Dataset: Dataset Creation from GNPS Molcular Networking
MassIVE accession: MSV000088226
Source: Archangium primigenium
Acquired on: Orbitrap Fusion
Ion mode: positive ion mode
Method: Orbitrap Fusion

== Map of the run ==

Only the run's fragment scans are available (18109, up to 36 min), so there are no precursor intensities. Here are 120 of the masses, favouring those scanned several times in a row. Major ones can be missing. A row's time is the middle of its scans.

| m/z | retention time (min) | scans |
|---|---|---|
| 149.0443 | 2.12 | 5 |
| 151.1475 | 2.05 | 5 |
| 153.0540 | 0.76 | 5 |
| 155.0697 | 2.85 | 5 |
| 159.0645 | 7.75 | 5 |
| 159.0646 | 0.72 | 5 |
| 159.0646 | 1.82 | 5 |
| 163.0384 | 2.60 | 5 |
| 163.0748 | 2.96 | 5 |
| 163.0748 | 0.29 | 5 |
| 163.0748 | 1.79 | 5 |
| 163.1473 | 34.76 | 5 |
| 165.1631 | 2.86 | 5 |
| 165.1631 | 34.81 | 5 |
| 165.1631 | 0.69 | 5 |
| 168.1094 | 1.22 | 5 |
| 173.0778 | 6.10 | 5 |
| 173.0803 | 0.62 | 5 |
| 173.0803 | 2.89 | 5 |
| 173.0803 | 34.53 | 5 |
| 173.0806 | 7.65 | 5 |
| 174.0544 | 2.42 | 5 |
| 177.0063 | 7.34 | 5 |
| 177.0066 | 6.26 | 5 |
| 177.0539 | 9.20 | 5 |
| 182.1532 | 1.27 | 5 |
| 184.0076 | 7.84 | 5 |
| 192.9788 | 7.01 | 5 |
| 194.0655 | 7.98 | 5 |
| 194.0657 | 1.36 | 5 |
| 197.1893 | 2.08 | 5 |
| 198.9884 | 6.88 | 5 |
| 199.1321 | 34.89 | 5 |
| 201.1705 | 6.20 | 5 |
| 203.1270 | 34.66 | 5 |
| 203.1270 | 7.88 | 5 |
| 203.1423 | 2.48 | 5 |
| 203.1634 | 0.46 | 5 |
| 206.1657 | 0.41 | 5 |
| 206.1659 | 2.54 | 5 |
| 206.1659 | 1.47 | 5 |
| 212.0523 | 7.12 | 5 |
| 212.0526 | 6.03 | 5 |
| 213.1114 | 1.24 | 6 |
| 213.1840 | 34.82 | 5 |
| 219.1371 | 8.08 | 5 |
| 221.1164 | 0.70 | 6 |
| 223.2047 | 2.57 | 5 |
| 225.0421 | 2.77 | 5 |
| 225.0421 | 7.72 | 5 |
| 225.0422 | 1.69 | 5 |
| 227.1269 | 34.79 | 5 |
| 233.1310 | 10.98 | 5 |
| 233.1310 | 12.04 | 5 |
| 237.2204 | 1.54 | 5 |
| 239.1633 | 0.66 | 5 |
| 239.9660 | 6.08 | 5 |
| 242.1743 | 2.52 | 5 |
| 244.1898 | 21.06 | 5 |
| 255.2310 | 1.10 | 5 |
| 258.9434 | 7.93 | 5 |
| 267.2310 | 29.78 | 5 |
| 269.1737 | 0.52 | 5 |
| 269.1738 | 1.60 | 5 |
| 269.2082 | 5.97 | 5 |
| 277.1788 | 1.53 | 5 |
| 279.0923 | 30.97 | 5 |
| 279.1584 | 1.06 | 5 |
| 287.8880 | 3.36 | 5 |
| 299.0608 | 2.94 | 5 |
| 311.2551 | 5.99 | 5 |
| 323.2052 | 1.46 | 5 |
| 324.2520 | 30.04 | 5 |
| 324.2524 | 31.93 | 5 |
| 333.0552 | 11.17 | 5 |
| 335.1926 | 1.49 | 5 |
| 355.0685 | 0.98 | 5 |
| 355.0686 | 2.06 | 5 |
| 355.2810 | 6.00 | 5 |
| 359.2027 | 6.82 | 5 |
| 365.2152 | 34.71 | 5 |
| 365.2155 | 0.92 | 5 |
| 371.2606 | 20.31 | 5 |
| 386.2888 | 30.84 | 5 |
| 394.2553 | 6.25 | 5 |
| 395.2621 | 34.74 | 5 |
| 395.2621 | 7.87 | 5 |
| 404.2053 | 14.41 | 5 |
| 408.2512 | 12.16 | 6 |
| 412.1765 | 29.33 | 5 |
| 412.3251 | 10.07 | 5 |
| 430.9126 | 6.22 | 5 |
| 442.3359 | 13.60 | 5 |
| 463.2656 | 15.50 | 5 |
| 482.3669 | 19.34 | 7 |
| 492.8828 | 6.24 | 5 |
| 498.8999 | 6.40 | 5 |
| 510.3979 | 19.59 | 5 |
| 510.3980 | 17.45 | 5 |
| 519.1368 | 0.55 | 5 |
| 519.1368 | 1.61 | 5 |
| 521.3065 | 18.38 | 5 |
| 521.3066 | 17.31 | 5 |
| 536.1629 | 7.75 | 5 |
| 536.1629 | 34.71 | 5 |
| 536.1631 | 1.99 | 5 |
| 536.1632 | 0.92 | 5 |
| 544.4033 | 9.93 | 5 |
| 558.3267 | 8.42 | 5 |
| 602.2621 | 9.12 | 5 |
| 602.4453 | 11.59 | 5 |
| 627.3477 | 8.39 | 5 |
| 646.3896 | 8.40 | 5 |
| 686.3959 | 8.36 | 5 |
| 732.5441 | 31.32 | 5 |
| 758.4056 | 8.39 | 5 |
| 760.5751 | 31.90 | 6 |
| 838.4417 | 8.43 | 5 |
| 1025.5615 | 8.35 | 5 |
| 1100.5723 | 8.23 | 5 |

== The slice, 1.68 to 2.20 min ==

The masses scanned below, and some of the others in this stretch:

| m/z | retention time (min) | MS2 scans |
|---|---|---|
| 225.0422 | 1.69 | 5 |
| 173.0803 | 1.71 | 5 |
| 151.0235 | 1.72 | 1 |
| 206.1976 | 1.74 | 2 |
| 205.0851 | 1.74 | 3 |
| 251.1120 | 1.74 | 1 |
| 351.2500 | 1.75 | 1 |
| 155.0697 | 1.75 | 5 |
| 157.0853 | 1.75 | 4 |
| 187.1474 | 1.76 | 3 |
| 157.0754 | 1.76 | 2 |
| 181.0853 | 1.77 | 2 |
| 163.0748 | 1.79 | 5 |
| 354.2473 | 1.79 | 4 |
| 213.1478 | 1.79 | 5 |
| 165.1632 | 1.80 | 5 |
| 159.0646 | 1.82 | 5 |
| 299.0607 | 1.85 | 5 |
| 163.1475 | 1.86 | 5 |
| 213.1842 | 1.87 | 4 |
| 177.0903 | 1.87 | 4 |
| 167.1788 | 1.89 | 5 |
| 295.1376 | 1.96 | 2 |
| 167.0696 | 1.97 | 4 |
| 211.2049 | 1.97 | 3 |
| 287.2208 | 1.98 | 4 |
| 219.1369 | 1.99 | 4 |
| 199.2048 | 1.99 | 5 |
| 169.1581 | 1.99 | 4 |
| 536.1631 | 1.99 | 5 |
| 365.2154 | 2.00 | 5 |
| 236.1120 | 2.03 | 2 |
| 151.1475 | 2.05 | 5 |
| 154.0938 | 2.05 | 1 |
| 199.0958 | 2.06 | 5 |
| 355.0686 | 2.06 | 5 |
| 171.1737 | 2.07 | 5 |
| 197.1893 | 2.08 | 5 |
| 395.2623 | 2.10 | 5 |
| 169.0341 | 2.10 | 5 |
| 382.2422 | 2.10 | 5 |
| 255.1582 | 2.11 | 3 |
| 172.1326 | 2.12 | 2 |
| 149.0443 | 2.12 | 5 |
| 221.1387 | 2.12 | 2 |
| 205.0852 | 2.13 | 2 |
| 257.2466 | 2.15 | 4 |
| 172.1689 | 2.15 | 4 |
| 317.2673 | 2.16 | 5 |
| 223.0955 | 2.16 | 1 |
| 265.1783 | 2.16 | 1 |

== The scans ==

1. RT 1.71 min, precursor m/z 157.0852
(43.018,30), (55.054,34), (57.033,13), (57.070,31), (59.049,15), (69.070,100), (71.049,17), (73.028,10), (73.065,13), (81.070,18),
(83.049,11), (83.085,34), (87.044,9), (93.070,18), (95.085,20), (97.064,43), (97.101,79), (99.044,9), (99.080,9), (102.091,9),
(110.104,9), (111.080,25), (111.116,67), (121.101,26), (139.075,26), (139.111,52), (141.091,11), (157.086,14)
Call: Ion C8H13O3+, likely [M+H]+ of C8H12O3; structure open. (p = 0.74).
Peak formulas, by exact mass:
- 43.018: C2H3O+ (loss of C6H10O2)
- 55.054: C4H7+ (loss of C4H6O3)
- 57.033: C3H5O+ (loss of C5H8O2)
- 57.070: C4H9+ (loss of C4H4O3)
- 59.049: C3H7O+ (loss of C5H6O2)
- 69.070: C5H9+ (loss of C3H4O3)
- 71.049: C4H7O+ (loss of C4H6O2)
- 73.028: C3H5O2+ (loss of C5H8O)
- 73.065: C4H9O+ (loss of C4H4O2)
- 81.070: C6H9+ (loss of C2H4O3)
- 83.049: C5H7O+ (loss of C3H6O2)
- 83.085: C6H11+ (loss of C2H2O3)
- 87.044: C4H7O2+ (loss of C4H6O)
- 93.070: C7H9+ (loss of CH2O2 + H2O)
- 95.085: C7H11+ (loss of CH2O3)
- 97.064: C6H9O+ (loss of C2H4O2)
- 99.044: C5H7O2+ (loss of C3H6O)
- 99.080: C6H11O+ (loss of C2H2O2)
- 111.080: C7H11O+ (loss of CH2O2)
- 139.075: C8H11O2+ (loss of H2O)
- 157.086: C8H13O3+ precursor

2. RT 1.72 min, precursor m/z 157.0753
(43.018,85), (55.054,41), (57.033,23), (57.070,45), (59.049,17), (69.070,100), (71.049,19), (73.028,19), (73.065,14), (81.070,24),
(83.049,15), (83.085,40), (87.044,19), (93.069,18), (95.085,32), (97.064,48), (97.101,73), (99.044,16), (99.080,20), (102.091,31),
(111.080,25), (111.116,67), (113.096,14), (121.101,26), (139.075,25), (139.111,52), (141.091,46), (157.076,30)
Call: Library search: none. Formula: undetermined. Low-mass fragments fit 55.054 C4H7+.

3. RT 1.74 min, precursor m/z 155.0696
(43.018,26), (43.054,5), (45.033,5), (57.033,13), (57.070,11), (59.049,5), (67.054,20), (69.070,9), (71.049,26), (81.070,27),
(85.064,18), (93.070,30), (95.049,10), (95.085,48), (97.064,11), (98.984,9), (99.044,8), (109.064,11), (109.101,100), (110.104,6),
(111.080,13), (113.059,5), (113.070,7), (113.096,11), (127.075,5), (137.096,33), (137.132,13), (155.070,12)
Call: Ion C8H11O3+, likely [M+H]+ of C8H10O3; structure open. (p = 0.79).
Peak formulas, by exact mass:
- 43.018: C2H3O+ (loss of C6H8O2)
- 43.054: C3H7+ (loss of C5H4O3)
- 45.033: C2H5O+ (loss of C6H6O2)
- 57.033: C3H5O+ (loss of C5H6O2)
- 57.070: C4H9+ (loss of C4H2O3)
- 59.049: C3H7O+ (loss of C5H4O2)
- 67.054: C5H7+ (loss of C3H4O3)
- 69.070: C5H9+ (loss of C3H2O3)
- 71.049: C4H7O+ (loss of C4H4O2)
- 81.070: C6H9+ (loss of C2H2O3)
- 85.064: C5H9O+ (loss of C3H2O2)
- 93.070: C7H9+ (loss of CH2O3)
- 95.049: C6H7O+ (loss of C2H4O2)
- 97.064: C6H9O+ (loss of C2H2O2)
- 99.044: C5H7O2+ (loss of C3H4O)
- 109.064: C7H9O+ (loss of CH2O2)
- 111.080: C7H11O+ (loss of CO2)
- 113.059: C6H9O2+ (loss of C2H2O)
- 127.075: C7H11O2+ (loss of CO)
- 155.070: C8H11O3+ precursor

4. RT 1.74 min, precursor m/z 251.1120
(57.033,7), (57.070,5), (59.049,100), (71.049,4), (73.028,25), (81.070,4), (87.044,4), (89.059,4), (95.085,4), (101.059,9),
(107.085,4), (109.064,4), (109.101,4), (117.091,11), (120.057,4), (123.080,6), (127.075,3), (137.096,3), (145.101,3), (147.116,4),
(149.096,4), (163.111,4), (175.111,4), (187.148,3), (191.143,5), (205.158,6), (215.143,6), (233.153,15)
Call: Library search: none. Candidate ion formulas, none certain: C10H19O7+, score 0.22. Low-mass fragments fit 117.091 C6H13O2+, 101.059 C5H9O2+, 73.028 C3H5O2+, 59.049 C3H7O+, 57.070 C4H9+, 57.033 C3H5O+.

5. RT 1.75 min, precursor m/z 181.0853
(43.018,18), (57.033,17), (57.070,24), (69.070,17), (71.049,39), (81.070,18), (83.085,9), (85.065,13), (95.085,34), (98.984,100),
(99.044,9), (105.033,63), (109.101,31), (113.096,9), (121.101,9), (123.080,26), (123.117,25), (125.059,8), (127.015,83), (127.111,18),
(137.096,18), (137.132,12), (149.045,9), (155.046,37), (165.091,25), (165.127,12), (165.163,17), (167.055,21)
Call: Ion C10H13O3+, likely [M+H]+ of C10H12O3; structure open.

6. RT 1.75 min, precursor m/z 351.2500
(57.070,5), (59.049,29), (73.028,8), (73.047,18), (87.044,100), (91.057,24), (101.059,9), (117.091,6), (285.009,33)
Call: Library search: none. Formula: undetermined. Low-mass fragments fit 117.091 C6H13O2+, 101.059 C5H9O2+, 87.044 C4H7O2+, 73.028 C3H5O2+, 59.049 C3H7O+.

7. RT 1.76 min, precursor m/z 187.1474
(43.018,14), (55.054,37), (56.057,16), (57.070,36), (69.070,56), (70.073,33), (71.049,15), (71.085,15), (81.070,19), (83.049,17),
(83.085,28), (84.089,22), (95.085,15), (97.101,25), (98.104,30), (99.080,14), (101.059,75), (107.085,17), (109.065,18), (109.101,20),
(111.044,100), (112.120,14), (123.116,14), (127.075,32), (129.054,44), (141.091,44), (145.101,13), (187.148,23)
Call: Ion formula probably C14H19+. This spectrum alone may not be enough to confirm it. Some main peaks are unassigned, so the spectrum may be mixed.

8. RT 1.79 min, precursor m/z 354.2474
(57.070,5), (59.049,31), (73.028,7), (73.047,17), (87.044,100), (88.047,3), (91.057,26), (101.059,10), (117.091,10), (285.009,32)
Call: Ion formula probably C16H36NO7+. (p = 0.83).
Peak formulas, by exact mass:
- 57.070: C4H9+
- 59.049: C3H7O+
- 73.028: C3H5O2+
- 87.044: C4H7O2+
- 101.059: C5H9O2+
- 117.091: C6H13O2+

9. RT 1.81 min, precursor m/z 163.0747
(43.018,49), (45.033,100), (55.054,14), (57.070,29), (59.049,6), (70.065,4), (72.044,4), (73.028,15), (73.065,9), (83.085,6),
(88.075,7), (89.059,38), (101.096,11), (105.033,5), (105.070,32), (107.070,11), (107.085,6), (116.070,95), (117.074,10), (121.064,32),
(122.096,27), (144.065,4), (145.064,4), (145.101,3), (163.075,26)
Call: Ion C10H11O2+, likely [M+H]+ of C10H10O2; structure open. (p = 0.87).
Peak formulas, by exact mass:
- 43.018: C2H3O+ (loss of C8H8O)
- 45.033: C2H5O+ (loss of C8H6O)
- 55.054: C4H7+ (loss of C6H4O2)
- 59.049: C3H7O+ (loss of C7H4O)
- 73.028: C3H5O2+ (loss of C7H6)
- 105.033: C7H5O+ (loss of C3H6O)
- 105.070: C8H9+ (loss of C2H2O2)
- 107.085: C8H11+ (loss of C2O2)
- 121.064: C8H9O+ (loss of C2H2O)
- 145.064: C10H9O+ (loss of H2O)
- 163.075: C10H11O2+ precursor

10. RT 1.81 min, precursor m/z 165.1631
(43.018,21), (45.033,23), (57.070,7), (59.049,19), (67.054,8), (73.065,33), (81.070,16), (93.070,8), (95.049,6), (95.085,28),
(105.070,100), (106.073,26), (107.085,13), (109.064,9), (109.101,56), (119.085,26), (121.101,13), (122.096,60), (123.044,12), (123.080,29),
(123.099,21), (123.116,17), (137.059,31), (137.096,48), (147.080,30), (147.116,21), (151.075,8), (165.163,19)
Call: Ion formula probably C12H21+. Some main peaks are unassigned, so the spectrum may be mixed.

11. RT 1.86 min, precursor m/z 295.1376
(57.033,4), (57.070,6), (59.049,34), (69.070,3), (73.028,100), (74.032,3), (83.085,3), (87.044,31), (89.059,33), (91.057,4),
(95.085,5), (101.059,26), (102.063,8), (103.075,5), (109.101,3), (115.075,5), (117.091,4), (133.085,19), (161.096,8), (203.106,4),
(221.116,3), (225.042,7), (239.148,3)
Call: Ion C12H23O8+, likely [M+H]+ of C12H22O8; structure open. (p = 0.87).
Peak formulas, by exact mass:
- 57.070: C4H9+
- 59.049: C3H7O+
- 73.028: C3H5O2+
- 87.044: C4H7O2+
- 89.059: C4H9O2+
- 95.085: C7H11+
- 101.059: C5H9O2+ (loss of C7H14O6)
- 103.075: C5H11O2+ (loss of C7H12O6)
- 115.075: C6H11O2+ (loss of C6H12O6)
- 161.096: C11H13O+

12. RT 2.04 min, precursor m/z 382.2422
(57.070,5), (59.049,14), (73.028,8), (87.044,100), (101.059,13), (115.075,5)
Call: Ion formula C17H36NO8+; adduct and structure open. (p = 0.97).
Peak formulas, by exact mass:
- 57.070: C4H9+
- 59.049: C3H7O+
- 73.028: C3H5O2+
- 87.044: C4H7O2+
- 101.059: C5H9O2+
- 115.075: C6H11O2+

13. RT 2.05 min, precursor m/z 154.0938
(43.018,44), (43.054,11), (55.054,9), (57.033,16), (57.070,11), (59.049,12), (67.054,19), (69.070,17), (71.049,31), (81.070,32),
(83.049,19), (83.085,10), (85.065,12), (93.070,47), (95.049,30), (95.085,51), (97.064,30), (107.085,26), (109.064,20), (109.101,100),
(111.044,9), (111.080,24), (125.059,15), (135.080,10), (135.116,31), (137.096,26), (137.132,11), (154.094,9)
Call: Ion C9H13O2+, likely [M+H]+ of C9H12O2; structure open. What was isolated is the M+1 isotope of that ion. (p = 0.78)

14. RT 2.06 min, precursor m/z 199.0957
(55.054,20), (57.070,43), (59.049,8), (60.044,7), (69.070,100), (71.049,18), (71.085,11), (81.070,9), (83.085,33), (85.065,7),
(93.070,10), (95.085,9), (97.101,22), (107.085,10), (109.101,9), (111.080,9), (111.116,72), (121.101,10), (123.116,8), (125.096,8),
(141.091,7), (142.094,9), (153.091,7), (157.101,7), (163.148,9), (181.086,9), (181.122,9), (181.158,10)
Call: Ion C10H15O4+, likely [M+H]+ of C10H14O4; structure open. (p = 0.99).
Peak formulas, by exact mass:
- 55.054: C4H7+ (loss of C6H8O4)
- 57.070: C4H9+ (loss of C6H6O4)
- 59.049: C3H7O+ (loss of C7H8O3)
- 69.070: C5H9+ (loss of C5H6O4)
- 71.049: C4H7O+ (loss of C6H8O3)
- 71.085: C5H11+ (loss of C5H4O4)
- 81.070: C6H9+ (loss of C4H6O4)
- 83.085: C6H11+ (loss of C4H4O4)
- 85.065: C5H9O+ (loss of C5H6O3)
- 93.070: C7H9+ (loss of C3H6O4)
- 95.085: C7H11+ (loss of C3H4O4)
- 97.101: C7H13+ (loss of C3H2O4)
- 107.085: C8H11+ (loss of C2H4O4)
- 109.101: C8H13+ (loss of C2H2O4)
- 111.080: C7H11O+ (loss of C3H4O3)
- 111.116: C8H15+ (loss of C2O4)
- 121.101: C9H13+ (loss of CH2O4)
- 125.096: C8H13O+ (loss of C2H2O3)
- 141.091: C8H13O2+ (loss of C2H2O2)
- 153.091: C9H13O2+ (loss of CH2O2)
- 181.086: C10H13O3+ (loss of H2O)

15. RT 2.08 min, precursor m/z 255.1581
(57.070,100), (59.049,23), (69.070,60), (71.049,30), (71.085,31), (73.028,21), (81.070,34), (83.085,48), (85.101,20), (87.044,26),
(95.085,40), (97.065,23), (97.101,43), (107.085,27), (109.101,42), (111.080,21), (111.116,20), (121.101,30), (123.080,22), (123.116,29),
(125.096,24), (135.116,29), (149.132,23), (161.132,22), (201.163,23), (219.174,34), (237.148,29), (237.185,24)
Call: Ion formula C14H23O4+; adduct and structure open. (p = 0.97).
Peak formulas, by exact mass:
- 57.070: C4H9+ (loss of C10H14O4)
- 59.049: C3H7O+ (loss of C11H16O3)
- 69.070: C5H9+ (loss of C9H14O4)
- 71.049: C4H7O+ (loss of C10H16O3)
- 71.085: C5H11+ (loss of C9H12O4)
- 73.028: C3H5O2+ (loss of C11H18O2)
- 81.070: C6H9+ (loss of C8H14O4)
- 83.085: C6H11+ (loss of C8H12O4)
- 85.101: C6H13+ (loss of C8H10O4)
- 87.044: C4H7O2+ (loss of C10H16O2)
- 95.085: C7H11+ (loss of C7H12O4)
- 97.065: C6H9O+ (loss of C8H14O3)
- 97.101: C7H13+ (loss of C7H10O4)
- 107.085: C8H11+ (loss of C6H12O4)
- 109.101: C8H13+ (loss of C6H10O4)
- 111.080: C7H11O+ (loss of C7H12O3)
- 111.116: C8H15+ (loss of C6H8O4)
- 121.101: C9H13+ (loss of C5H10O4)
- 123.080: C8H11O+ (loss of C6H12O3)
- 123.116: C9H15+ (loss of C5H8O4)
- 125.096: C8H13O+ (loss of C6H10O3)
- 135.116: C10H15+ (loss of C4H8O4)
- 149.132: C11H17+ (loss of C3H6O4)
- 161.132: C12H17+ (loss of C2H6O4)
- 237.148: C14H21O3+ (loss of H2O)

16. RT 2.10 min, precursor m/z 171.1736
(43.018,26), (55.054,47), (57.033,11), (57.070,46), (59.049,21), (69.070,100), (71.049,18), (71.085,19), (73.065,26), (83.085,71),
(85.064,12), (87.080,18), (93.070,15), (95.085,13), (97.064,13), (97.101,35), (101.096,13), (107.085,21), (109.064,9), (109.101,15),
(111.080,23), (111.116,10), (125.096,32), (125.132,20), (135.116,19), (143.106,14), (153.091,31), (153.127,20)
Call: Ion C11H23O+, likely [M+H]+ of C11H22O; structure open. (p = 0.98).
Peak formulas, by exact mass:
- 43.018: C2H3O+ (loss of C9H20)
- 55.054: C4H7+ (loss of C7H16O)
- 57.033: C3H5O+ (loss of C8H18)
- 57.070: C4H9+ (loss of C7H14O)
- 59.049: C3H7O+ (loss of C8H16)
- 69.070: C5H9+ (loss of C6H14O)
- 71.049: C4H7O+ (loss of C7H16)
- 71.085: C5H11+ (loss of C6H12O)
- 73.065: C4H9O+ (loss of C7H14)
- 83.085: C6H11+ (loss of C5H12O)
- 85.064: C5H9O+ (loss of C6H14)
- 87.080: C5H11O+ (loss of C6H12)
- 97.101: C7H13+ (loss of C4H10O)
- 101.096: C6H13O+ (loss of C5H10)
- 109.101: C8H13+
- 111.116: C8H15+ (loss of C3H8O)
- 125.132: C9H17+ (loss of C2H6O)

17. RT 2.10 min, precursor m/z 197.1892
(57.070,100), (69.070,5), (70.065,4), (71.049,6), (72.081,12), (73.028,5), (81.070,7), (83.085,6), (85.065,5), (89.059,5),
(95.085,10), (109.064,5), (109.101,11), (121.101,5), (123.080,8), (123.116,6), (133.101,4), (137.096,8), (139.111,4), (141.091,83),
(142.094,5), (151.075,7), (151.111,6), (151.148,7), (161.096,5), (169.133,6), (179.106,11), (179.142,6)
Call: Ion formula C13H25O+; adduct and structure open. (p = 0.91).
Peak formulas, by exact mass:
- 57.070: C4H9+ (loss of C9H16O)
- 69.070: C5H9+ (loss of C8H16O)
- 71.049: C4H7O+ (loss of C9H18)
- 81.070: C6H9+ (loss of C7H16O)
- 83.085: C6H11+ (loss of C7H14O)
- 85.065: C5H9O+ (loss of C8H16)
- 95.085: C7H11+ (loss of C6H14O)
- 109.101: C8H13+ (loss of C5H12O)
- 123.116: C9H15+ (loss of C4H10O)
- 139.111: C9H15O+ (loss of C4H10)
- 151.148: C11H19+ (loss of C2H6O)

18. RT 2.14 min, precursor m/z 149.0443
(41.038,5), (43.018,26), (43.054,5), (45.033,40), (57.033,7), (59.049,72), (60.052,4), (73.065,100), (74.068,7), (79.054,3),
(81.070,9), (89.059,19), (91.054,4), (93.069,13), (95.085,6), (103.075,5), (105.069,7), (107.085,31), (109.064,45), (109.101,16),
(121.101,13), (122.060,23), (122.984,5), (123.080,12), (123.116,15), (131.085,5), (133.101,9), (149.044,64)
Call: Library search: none. Formula: undetermined. Low-mass fragments fit 89.059 C4H9O2+, 73.065 C4H9O+, 59.049 C3H7O+, 57.033 C3H5O+, 45.033 C2H5O+, 43.018 C2H3O+. Commonly read as 89.059 (polyethylene glycol unit), though other structures fit.

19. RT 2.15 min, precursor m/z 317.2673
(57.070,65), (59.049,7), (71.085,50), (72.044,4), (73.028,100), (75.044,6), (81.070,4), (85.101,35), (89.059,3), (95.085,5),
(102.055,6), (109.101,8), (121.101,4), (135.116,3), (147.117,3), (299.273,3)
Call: Ion C18H37O4+, likely [M+H]+ of C18H36O4; structure open. (p = 0.95).
Peak formulas, by exact mass:
- 57.070: C4H9+
- 59.049: C3H7O+
- 71.085: C5H11+
- 73.028: C3H5O2+
- 75.044: C3H7O2+
- 85.101: C6H13+
- 95.085: C7H11+
- 109.101: C8H13+

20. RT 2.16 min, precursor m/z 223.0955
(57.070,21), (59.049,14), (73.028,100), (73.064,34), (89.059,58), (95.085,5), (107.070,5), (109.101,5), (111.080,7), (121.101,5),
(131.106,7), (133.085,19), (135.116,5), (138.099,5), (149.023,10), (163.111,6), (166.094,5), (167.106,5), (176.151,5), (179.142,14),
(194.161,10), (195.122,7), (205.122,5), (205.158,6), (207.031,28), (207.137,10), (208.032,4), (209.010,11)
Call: Ion C12H15O4+, likely [M+H]+ of C12H14O4; structure open. (p = 0.97).
Peak formulas, by exact mass:
- 57.070: C4H9+ (loss of C8H6O4)
- 59.049: C3H7O+ (loss of C9H8O3)
- 73.028: C3H5O2+ (loss of C9H10O2)
- 73.064: C4H9O+ (loss of C8H6O3)
- 89.059: C4H9O2+ (loss of C8H6O2)
- 95.085: C7H11+ (loss of C5H4O4)
- 107.070: C4H11O3+ (loss of C8H4O)
- 109.101: C8H13+ (loss of C4H2O4)
- 111.080: C7H11O+ (loss of C5H4O3)
- 121.101: C9H13+ (loss of C3H2O4)
- 135.116: C10H15+ (loss of C2O4)
- 149.023: C8H5O3+ (loss of C4H10O)
- 167.106: C10H15O2+ (loss of C2O2)

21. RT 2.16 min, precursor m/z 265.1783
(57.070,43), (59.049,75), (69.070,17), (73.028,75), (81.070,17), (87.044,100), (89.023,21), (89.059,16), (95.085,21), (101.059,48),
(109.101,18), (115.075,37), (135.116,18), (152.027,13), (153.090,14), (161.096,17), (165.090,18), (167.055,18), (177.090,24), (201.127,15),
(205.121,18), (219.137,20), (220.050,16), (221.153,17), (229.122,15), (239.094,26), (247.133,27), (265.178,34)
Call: Ion formula C16H25O3+; adduct and structure open. (p = 0.97).
Peak formulas, by exact mass:
- 57.070: C4H9+
- 59.049: C3H7O+
- 69.070: C5H9+ (loss of C11H16O3)
- 73.028: C3H5O2+ (loss of C13H20O)
- 81.070: C6H9+ (loss of C10H16O3)
- 87.044: C4H7O2+ (loss of C12H18O)
- 89.023: C3H5O3+ (loss of C13H20)
- 95.085: C7H11+ (loss of C9H14O3)
- 101.059: C5H9O2+ (loss of C11H16O)
- 109.101: C8H13+ (loss of C8H12O3)
- 115.075: C6H11O2+ (loss of C10H14O)
- 135.116: C10H15+ (loss of C6H10O3)
- 153.090: C9H13O2+ (loss of C7H12O)
- 161.096: C11H13O+ (loss of C5H12O2)
- 165.090: C10H13O2+ (loss of C6H12O)
- 177.090: C11H13O2+ (loss of C5H12O)
- 201.127: C14H17O+
- 205.121: C13H17O2+ (loss of C3H8O)
- 219.137: C14H19O2+ (loss of C2H6O)
- 221.153: C14H21O2+ (loss of C2H4O)
- 265.178: C16H25O3+ precursor

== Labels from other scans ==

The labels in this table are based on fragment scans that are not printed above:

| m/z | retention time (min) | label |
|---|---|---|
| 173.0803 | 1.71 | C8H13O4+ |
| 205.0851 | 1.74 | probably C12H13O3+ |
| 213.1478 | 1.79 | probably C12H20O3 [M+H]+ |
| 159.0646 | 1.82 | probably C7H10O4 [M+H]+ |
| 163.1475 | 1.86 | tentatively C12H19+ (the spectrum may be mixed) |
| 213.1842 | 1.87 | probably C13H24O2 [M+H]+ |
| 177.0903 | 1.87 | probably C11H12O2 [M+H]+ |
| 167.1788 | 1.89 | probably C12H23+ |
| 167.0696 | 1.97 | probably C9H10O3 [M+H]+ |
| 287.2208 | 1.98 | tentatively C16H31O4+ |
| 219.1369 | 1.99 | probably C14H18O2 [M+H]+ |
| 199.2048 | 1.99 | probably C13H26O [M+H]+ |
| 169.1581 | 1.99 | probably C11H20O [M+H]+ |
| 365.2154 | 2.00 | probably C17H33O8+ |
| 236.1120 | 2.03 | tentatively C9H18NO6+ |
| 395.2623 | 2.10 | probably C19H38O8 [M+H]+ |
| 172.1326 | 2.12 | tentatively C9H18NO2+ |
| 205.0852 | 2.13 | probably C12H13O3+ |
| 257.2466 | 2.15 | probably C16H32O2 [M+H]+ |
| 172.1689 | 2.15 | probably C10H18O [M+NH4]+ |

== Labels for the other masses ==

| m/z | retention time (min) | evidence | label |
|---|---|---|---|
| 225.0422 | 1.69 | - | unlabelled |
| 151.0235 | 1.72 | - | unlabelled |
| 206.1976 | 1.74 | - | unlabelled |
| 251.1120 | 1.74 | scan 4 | unlabelled |
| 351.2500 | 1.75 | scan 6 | unlabelled |
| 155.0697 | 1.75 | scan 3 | probably C8H10O3 [M+H]+ |
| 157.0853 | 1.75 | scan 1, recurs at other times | probably C8H12O3 [M+H]+ (perhaps background, or a peak's tail) |
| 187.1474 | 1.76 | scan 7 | tentatively C14H19+ (the spectrum may be mixed) |
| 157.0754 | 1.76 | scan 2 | unlabelled |
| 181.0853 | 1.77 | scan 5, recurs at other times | probably C10H12O3 [M+H]+ (perhaps background, or a peak's tail) |
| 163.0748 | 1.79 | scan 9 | probably C10H10O2 [M+H]+ |
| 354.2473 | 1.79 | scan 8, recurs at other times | tentatively C16H36NO7+ (perhaps background, or a peak's tail) |
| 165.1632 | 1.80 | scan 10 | tentatively C12H21+ (the spectrum may be mixed) |
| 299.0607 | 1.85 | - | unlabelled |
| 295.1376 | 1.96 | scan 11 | probably C12H22O8 [M+H]+ |
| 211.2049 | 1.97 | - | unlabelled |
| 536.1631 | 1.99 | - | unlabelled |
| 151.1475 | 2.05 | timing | probably [M+H-H2O]+ of the molecule that gives 169.1581 (C11H20O) |
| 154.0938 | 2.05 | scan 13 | perhaps an isotope peak of C9H13O2+ |
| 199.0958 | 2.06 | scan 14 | probably C10H14O4 [M+H]+ |
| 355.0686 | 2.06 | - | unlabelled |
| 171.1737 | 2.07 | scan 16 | probably C11H22O [M+H]+ |
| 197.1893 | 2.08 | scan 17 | C13H25O+ |
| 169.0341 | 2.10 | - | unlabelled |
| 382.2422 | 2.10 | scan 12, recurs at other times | C17H36NO8+ (perhaps background, or a peak's tail) |
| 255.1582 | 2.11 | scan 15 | C14H23O4+ |
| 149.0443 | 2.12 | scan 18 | unlabelled |
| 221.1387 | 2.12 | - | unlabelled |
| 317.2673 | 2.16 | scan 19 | probably C18H36O4 [M+H]+ |
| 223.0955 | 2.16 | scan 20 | probably C12H14O4 [M+H]+ |
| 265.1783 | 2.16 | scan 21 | C16H25O3+ |

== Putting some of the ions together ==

- At 1.99 min, 2 masses probably come from one molecule, C11H20O: 169.1581 [M+H]+ and 151.1475 [M+H-H2O]+.